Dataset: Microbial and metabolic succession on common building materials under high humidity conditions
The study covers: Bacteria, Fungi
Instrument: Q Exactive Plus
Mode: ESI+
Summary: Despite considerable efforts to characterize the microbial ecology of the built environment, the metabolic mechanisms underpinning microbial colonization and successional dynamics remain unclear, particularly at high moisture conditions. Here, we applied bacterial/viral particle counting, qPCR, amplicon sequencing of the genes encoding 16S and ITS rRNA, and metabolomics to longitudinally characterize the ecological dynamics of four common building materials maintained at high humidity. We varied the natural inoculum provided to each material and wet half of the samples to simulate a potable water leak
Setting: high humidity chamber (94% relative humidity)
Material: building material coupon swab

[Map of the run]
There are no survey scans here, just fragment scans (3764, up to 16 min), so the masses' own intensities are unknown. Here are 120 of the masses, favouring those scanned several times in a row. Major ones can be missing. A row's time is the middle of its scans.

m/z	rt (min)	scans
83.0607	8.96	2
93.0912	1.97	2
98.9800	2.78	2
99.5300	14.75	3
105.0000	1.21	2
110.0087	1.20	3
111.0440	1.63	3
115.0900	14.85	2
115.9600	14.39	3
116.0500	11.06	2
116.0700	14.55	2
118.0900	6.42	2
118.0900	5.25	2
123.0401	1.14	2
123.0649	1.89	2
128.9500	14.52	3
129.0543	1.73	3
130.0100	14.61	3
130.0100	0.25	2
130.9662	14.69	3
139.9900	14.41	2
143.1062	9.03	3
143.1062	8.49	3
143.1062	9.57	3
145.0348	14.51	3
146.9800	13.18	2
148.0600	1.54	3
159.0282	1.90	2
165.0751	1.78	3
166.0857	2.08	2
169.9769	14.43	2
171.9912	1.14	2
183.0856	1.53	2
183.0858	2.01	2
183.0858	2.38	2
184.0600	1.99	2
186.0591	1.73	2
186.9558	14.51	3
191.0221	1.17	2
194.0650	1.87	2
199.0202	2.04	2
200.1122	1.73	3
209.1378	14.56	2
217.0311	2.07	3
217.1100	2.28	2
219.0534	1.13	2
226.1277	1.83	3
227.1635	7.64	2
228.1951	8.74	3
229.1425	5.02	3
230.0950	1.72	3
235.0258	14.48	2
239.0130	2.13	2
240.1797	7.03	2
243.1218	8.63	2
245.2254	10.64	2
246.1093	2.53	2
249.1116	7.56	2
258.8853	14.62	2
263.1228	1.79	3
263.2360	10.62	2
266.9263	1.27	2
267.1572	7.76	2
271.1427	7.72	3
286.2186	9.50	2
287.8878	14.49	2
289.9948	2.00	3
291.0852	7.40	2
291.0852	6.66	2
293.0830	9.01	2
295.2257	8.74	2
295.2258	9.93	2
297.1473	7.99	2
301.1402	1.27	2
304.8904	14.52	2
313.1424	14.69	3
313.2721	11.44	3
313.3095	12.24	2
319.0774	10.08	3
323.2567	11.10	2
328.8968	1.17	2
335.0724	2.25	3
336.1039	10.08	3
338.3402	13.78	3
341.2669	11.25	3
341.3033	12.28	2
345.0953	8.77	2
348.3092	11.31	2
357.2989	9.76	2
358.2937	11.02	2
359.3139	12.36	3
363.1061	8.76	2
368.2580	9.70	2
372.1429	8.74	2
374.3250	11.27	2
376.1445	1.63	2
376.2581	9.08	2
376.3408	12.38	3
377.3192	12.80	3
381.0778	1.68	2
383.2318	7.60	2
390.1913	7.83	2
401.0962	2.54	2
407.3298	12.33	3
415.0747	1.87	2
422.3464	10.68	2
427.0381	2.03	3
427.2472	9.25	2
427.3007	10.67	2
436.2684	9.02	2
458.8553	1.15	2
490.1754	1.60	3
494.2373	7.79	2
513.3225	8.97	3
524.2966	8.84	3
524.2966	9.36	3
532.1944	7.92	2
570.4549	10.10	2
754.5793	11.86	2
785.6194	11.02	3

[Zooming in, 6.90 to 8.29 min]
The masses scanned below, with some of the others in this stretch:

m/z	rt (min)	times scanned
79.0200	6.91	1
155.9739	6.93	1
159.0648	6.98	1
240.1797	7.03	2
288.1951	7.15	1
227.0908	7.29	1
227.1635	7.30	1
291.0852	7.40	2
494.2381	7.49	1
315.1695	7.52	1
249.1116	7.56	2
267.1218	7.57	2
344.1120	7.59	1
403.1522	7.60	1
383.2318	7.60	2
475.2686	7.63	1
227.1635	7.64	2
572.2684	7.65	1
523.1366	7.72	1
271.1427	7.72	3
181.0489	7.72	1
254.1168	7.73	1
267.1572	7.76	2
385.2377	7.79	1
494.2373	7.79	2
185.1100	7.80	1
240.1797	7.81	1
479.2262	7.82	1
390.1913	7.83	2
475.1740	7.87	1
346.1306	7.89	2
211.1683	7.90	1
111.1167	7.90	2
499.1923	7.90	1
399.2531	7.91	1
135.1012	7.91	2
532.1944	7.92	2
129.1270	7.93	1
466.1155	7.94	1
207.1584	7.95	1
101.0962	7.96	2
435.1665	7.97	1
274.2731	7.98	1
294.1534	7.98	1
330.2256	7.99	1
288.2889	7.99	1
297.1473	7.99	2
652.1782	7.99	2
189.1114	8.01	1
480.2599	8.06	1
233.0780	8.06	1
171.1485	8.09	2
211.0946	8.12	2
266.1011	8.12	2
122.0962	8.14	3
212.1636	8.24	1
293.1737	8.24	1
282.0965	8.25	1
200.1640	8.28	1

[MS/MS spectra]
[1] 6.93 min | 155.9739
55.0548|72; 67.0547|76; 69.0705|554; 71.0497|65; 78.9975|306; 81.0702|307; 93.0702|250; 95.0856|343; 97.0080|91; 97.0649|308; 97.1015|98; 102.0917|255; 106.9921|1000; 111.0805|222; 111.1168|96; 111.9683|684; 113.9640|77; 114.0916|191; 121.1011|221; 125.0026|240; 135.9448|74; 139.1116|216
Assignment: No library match. Formula: undetermined.

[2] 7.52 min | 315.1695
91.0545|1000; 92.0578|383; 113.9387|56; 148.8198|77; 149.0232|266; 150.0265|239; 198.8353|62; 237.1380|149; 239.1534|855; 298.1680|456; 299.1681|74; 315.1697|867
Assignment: Tentative composition C18H23N2O3+.
Annotated peaks: 315.1697 C18H23N2O3+ (precursor); 298.1680 C18H22N2O2+•; 239.1534 C16H19N2+; 237.1380 C16H17N2+; 149.0232 C8H5O3+; 91.0545 C7H7+

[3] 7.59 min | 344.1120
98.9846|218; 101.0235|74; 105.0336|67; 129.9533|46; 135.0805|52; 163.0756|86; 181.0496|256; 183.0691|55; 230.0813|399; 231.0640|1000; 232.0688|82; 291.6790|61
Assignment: C18H18NO6+; most likely C18H17NO6 as [M+H]+. No structure assigned. Likely class: Pyrans.
Annotated peaks: 231.0640 C13H11O4+; 230.0813 C13H12NO3+; 181.0496 C9H9O4+; 163.0756 C10H11O2+; 135.0805 C9H11O+; 105.0336 C7H5O+; 101.0235 C4H5O3+
Possible structures for C18H17NO6 [M+H]+ (probability): Pestalamide A, CC(CC(=O)NC(=O)c1coc(Cc2ccccc2)cc1=O)C(=O)O 0.52; CC(CC(=O)O)C(=O)NC(=O)c1coc(Cc2ccccc2)cc1=O (in silico) 0.03; not listed 0.45

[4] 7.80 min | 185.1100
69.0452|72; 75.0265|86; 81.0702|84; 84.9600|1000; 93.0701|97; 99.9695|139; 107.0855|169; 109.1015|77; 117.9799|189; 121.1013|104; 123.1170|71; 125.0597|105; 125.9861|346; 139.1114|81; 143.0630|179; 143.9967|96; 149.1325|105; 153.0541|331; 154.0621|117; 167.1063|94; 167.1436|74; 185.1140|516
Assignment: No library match. Formula: undetermined. Neutral losses: C3H6 to 143.0630. Small ions: 149.1325 C11H17+, 123.1170 C9H15+, 121.1013 C9H13+, 109.1015 C8H13+, 107.0855 C8H11+, 93.0701 C7H9+, 81.0702 C6H9+, 69.0452 C3H5N2+.

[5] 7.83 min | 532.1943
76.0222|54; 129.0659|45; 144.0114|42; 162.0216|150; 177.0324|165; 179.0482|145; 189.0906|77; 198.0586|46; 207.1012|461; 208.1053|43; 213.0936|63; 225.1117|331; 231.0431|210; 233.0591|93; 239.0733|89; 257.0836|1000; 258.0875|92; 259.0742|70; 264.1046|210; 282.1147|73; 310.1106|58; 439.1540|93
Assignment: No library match. Candidate ion formulas, none certain: C22H34N3O10S+, score 0.09.

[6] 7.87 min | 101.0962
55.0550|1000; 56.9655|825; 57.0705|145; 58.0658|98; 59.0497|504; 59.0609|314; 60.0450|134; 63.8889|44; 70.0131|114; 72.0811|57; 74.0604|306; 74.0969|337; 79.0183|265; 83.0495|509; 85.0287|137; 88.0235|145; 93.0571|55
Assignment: Tentative composition C6H13O+. This scan alone may not settle the call. Much of the strong signal is not assigned to this ion.

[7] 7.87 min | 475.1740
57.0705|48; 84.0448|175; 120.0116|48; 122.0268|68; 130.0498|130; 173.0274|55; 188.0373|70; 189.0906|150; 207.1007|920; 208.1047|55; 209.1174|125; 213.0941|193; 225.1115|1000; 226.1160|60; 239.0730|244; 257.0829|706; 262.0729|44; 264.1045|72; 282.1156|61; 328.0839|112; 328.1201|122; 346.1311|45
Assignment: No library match. Candidate ion formulas, none certain: C20H31N2O9S+, score 0.09. Small ions: 130.0498 C5H8NO3+, 84.0448 C4H6NO+. Possible markers: 84.0448 (glutamate or glutamine fragment).

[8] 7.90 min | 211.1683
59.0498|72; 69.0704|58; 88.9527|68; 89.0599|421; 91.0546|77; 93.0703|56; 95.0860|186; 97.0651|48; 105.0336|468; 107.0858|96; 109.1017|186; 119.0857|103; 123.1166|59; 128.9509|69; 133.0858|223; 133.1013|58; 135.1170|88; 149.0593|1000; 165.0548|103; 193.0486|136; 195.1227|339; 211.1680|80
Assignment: C13H23O2+; most likely C13H22O2 as [M+H]+. No structure assigned. Much of the strong signal is not assigned to this ion.

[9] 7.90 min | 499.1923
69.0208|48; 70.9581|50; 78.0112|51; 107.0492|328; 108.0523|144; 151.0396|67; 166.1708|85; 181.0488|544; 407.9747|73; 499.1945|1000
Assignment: Tentative composition C25H32NaO9+.
Annotated peaks: 499.1945 C25H32NaO9+ (precursor); 181.0488 C9H9O4+; 151.0396 C8H7O3+; 107.0492 C7H7O+
Possible structures for C25H32O9 [M+Na]+ (probability): O=C(CCc1ccc(O)cc1)CC(CCc1ccc(O)cc1)OC1OC(CO)C(O)C(O)C1O 0.24; not listed 0.76

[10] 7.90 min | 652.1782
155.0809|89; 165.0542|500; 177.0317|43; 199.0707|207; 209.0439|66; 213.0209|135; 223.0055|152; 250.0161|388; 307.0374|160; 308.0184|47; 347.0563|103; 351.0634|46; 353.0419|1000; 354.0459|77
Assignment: Tentative composition C28H34N3O13S+.
Annotated peaks: 213.0209 C9H9O4S+; 209.0439 C10H9O5+; 199.0707 C8H11N2O4+; 165.0542 C9H9O3+; 155.0809 C7H11N2O2+

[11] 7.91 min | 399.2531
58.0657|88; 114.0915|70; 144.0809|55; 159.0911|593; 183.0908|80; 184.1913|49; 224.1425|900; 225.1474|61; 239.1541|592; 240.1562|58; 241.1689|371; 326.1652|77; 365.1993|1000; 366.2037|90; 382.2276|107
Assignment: C26H31N4+; most likely C26H30N4 as [M+H]+. No structure assigned.
Annotated peaks: 382.2276 C26H28N3+; 326.1652 C22H20N3+; 241.1689 C16H21N2+; 239.1541 C16H19N2+; 224.1425 C16H18N+; 183.0908 C12H11N2+; 159.0911 C10H11N2+; 144.0809 C10H10N+; 58.0657 C3H8N+
Possible structures for C26H30N4 [M+H]+ (probability): Communesin K, CC(C)=CC1c2cccc3c2C24CCN1C1NCCC12c1ccccc1NC4N3C 0.41; c1ccc2c3c([nH]c2c1)C(CCCCC1NCCc2c1[nH]c1ccccc21)NCC3 0.11; CC1(C)CC23c4ccccc4NC2N2C(c4[nH]c5ccccc5c4CC2(C)C)C3N1 0.03; not listed 0.45

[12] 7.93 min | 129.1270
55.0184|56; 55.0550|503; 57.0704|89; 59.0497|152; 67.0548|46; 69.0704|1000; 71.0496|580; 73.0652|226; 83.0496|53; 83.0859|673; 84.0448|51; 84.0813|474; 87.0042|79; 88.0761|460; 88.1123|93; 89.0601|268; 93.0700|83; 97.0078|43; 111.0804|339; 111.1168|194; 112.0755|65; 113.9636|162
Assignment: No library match. Formula: undetermined. Neutral losses: H2O to 111.1168, C2H6O to 83.0859, C4H8 to 73.0652. Small ions: 111.1168 C8H15+, 88.1123 C5H14N+, 84.0813 C5H10N+, 83.0859 C6H11+, 73.0652 C4H9O+, 71.0496 C4H7O+, 69.0704 C5H9+, 59.0497 C3H7O+, 57.0704 C4H9+, 55.0550 C4H7+. Possible markers: 84.0813 (lysine or pipecolate immonium).

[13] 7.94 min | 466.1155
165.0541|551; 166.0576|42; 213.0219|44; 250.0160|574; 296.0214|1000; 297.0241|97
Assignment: C21H24NO9S+; most likely C21H23NO9S as [M+H]+. No structure assigned.
Annotated peaks: 296.0214 C12H10NO6S+; 250.0160 C11H8NO4S+; 213.0219 C9H9O4S+; 165.0541 C9H9O3+

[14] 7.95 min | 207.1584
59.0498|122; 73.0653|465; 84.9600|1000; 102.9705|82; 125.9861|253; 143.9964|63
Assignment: C10H23O4+; most likely C10H22O4 as [M+H]+. No structure assigned. Much of the strong signal is not assigned to this ion.

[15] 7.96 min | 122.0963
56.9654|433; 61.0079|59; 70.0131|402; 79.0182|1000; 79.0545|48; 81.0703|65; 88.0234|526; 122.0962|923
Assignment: The ion is C8H12N+. This scan alone may not settle the call. Much of the strong signal is not assigned to this ion.

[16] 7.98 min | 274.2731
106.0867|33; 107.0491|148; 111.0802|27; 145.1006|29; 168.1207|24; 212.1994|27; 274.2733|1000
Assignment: The ion is C16H36NO2+.

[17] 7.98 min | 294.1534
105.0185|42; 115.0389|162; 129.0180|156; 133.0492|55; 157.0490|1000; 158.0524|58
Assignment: Likely Triethyl citrate, CCOC(=O)CC(O)(CC(=O)OCC)C(=O)OCC (C12H20O7, [M+NH4]+). Likely class: Carboxylic acids and derivatives.
Annotated peaks: 157.0490 C7H9O4+; 133.0492 C5H9O4+; 129.0180 C5H5O4+; 115.0389 C5H7O3+; 105.0185 C3H5O4+
Possible structures for C12H20O7 [M+NH4]+ (probability): Triethyl citrate, CCOC(=O)CC(O)(CC(=O)OCC)C(=O)OCC 0.88; not listed 0.12

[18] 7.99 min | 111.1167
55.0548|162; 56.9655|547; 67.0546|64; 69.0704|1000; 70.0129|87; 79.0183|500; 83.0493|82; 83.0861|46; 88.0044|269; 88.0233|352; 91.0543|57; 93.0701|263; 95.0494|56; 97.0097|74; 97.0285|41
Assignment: The ion is C8H15+. This scan alone may not settle the call.

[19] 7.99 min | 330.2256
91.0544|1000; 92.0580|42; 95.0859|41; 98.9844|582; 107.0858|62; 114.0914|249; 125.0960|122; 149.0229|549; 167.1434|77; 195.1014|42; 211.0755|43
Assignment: Tentative composition C17H32NO5+.
Annotated peaks: 167.1434 C11H19O+; 149.0229 C8H5O3+; 125.0960 C8H13O+; 107.0858 C8H11+; 95.0859 C7H11+; 91.0544 C7H7+

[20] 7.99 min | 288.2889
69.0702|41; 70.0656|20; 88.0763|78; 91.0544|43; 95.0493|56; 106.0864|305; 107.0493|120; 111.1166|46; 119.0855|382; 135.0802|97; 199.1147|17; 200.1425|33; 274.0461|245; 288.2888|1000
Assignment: The ion is C17H38NO2+.

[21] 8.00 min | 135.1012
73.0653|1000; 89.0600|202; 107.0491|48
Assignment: Likely 2-(2-Ethoxyethoxy)ethanol, CCOCCOCCO (C6H14O3, [M+H]+). Likely class: Organooxygen compounds.
Annotated peaks: 89.0600 C4H9O2+; 73.0653 C4H9O+ (piece *CCOCC)
Possible structures for C6H14O3 [M+H]+ (probability): 2-(2-Ethoxyethoxy)ethanol, CCOCCOCCO 0.80; not listed 0.20

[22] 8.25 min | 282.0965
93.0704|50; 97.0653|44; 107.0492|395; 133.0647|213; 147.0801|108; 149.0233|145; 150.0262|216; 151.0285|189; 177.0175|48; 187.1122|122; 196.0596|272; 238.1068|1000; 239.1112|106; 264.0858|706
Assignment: C13H16NO6+; most likely C13H15NO6 as [M+H]+. No structure assigned.
Annotated peaks: 264.0858 C13H14NO5+; 238.1068 C12H16NO4+; 196.0596 C9H10NO4+; 177.0175 C9H5O4+; 149.0233 C8H5O3+; 147.0801 C10H11O+; 133.0647 C9H9O+; 107.0492 C7H7O+; 97.0653 C6H9O+; 93.0704 C7H9+

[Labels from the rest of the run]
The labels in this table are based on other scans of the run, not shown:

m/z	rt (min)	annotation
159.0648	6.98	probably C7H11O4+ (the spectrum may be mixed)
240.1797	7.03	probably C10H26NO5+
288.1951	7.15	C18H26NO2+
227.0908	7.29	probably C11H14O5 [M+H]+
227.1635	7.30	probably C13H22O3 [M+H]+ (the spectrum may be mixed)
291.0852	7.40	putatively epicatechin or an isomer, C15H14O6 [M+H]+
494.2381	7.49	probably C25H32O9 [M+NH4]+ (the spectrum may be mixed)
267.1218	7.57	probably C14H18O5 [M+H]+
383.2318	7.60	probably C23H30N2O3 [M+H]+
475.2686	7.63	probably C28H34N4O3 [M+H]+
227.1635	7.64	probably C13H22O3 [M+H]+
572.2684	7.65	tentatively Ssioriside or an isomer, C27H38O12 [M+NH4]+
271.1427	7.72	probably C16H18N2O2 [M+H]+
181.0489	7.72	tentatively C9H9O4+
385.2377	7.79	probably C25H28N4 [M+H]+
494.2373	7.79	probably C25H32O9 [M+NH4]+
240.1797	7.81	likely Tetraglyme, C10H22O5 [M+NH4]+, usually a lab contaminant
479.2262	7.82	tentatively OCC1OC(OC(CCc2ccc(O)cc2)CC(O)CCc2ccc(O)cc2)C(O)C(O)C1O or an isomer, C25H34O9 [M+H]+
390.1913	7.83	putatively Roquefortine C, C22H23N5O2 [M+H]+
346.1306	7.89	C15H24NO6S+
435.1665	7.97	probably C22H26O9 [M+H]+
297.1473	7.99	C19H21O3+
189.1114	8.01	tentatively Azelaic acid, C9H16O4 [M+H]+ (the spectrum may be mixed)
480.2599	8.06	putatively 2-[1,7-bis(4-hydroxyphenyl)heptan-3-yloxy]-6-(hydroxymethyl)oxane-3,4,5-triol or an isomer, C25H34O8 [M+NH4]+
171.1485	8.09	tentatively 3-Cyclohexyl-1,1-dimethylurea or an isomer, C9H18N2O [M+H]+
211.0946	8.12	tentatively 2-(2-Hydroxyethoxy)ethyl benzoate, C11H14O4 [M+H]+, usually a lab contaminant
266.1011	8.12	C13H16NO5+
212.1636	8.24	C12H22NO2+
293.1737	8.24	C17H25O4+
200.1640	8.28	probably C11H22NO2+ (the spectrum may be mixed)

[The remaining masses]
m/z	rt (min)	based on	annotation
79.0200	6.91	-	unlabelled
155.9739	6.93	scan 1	unlabelled
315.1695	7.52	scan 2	tentatively C18H23N2O3+
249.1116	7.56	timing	probably [M+H-H2O]+ of the molecule that gives 267.1218 (C14H18O5)
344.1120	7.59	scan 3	probably C18H17NO6 [M+H]+
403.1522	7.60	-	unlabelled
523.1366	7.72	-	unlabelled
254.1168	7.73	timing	probably [M+H-NH3]+ of the molecule that gives 271.1427 (C16H18N2O2)
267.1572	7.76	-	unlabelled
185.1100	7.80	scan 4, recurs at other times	unlabelled (perhaps background, or a peak's tail)
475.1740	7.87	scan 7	unlabelled
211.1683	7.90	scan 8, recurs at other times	probably C13H22O2 [M+H]+ (the spectrum may be mixed) (perhaps background, or a peak's tail)
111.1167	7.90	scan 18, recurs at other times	probably C8H15+ (perhaps background, or a peak's tail)
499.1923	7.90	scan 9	tentatively C25H32NaO9+
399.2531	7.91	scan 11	probably C26H30N4 [M+H]+
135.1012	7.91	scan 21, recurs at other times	likely 2-(2-Ethoxyethoxy)ethanol, C6H14O3 [M+H]+, usually a lab contaminant (perhaps background, or a peak's tail)
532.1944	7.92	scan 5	unlabelled
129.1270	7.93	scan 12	unlabelled
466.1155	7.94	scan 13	probably C21H23NO9S [M+H]+
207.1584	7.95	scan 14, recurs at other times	probably C10H22O4 [M+H]+ (the spectrum may be mixed) (perhaps background, or a peak's tail)
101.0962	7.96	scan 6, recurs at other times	tentatively C6H13O+ (the spectrum may be mixed) (perhaps background, or a peak's tail)
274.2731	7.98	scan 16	probably C16H36NO2+
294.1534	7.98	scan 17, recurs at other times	likely Triethyl citrate, C12H20O7 [M+NH4]+, usually a lab contaminant (perhaps background, or a peak's tail)
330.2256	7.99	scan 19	tentatively C17H32NO5+
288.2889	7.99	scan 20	probably C17H38NO2+
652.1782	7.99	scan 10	tentatively C28H34N3O13S+
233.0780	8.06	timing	probably [M+Na]+ of the molecule that gives 211.0946 (tentatively 2-(2-Hydroxyethoxy)ethyl benzoate), usually a lab contaminant
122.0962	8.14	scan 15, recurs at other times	probably C8H12N+ (the spectrum may be mixed) (perhaps background, or a peak's tail)
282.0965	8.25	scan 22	probably C13H15NO6 [M+H]+

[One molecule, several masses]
- At 7.57 min, 2 masses probably come from one molecule, C14H18O5: 267.1218 [M+H]+ and 249.1116 [M+H-H2O]+.
- At 7.72 min, 2 masses probably come from one molecule, C16H18N2O2: 271.1427 [M+H]+ and 254.1168 [M+H-NH3]+.
- At 8.12 min, 2 masses probably come from one molecule, tentatively 2-(2-Hydroxyethoxy)ethyl benzoate (C11H14O4), usually a lab contaminant: 211.0946 [M+H]+ and 233.0780 [M+Na]+.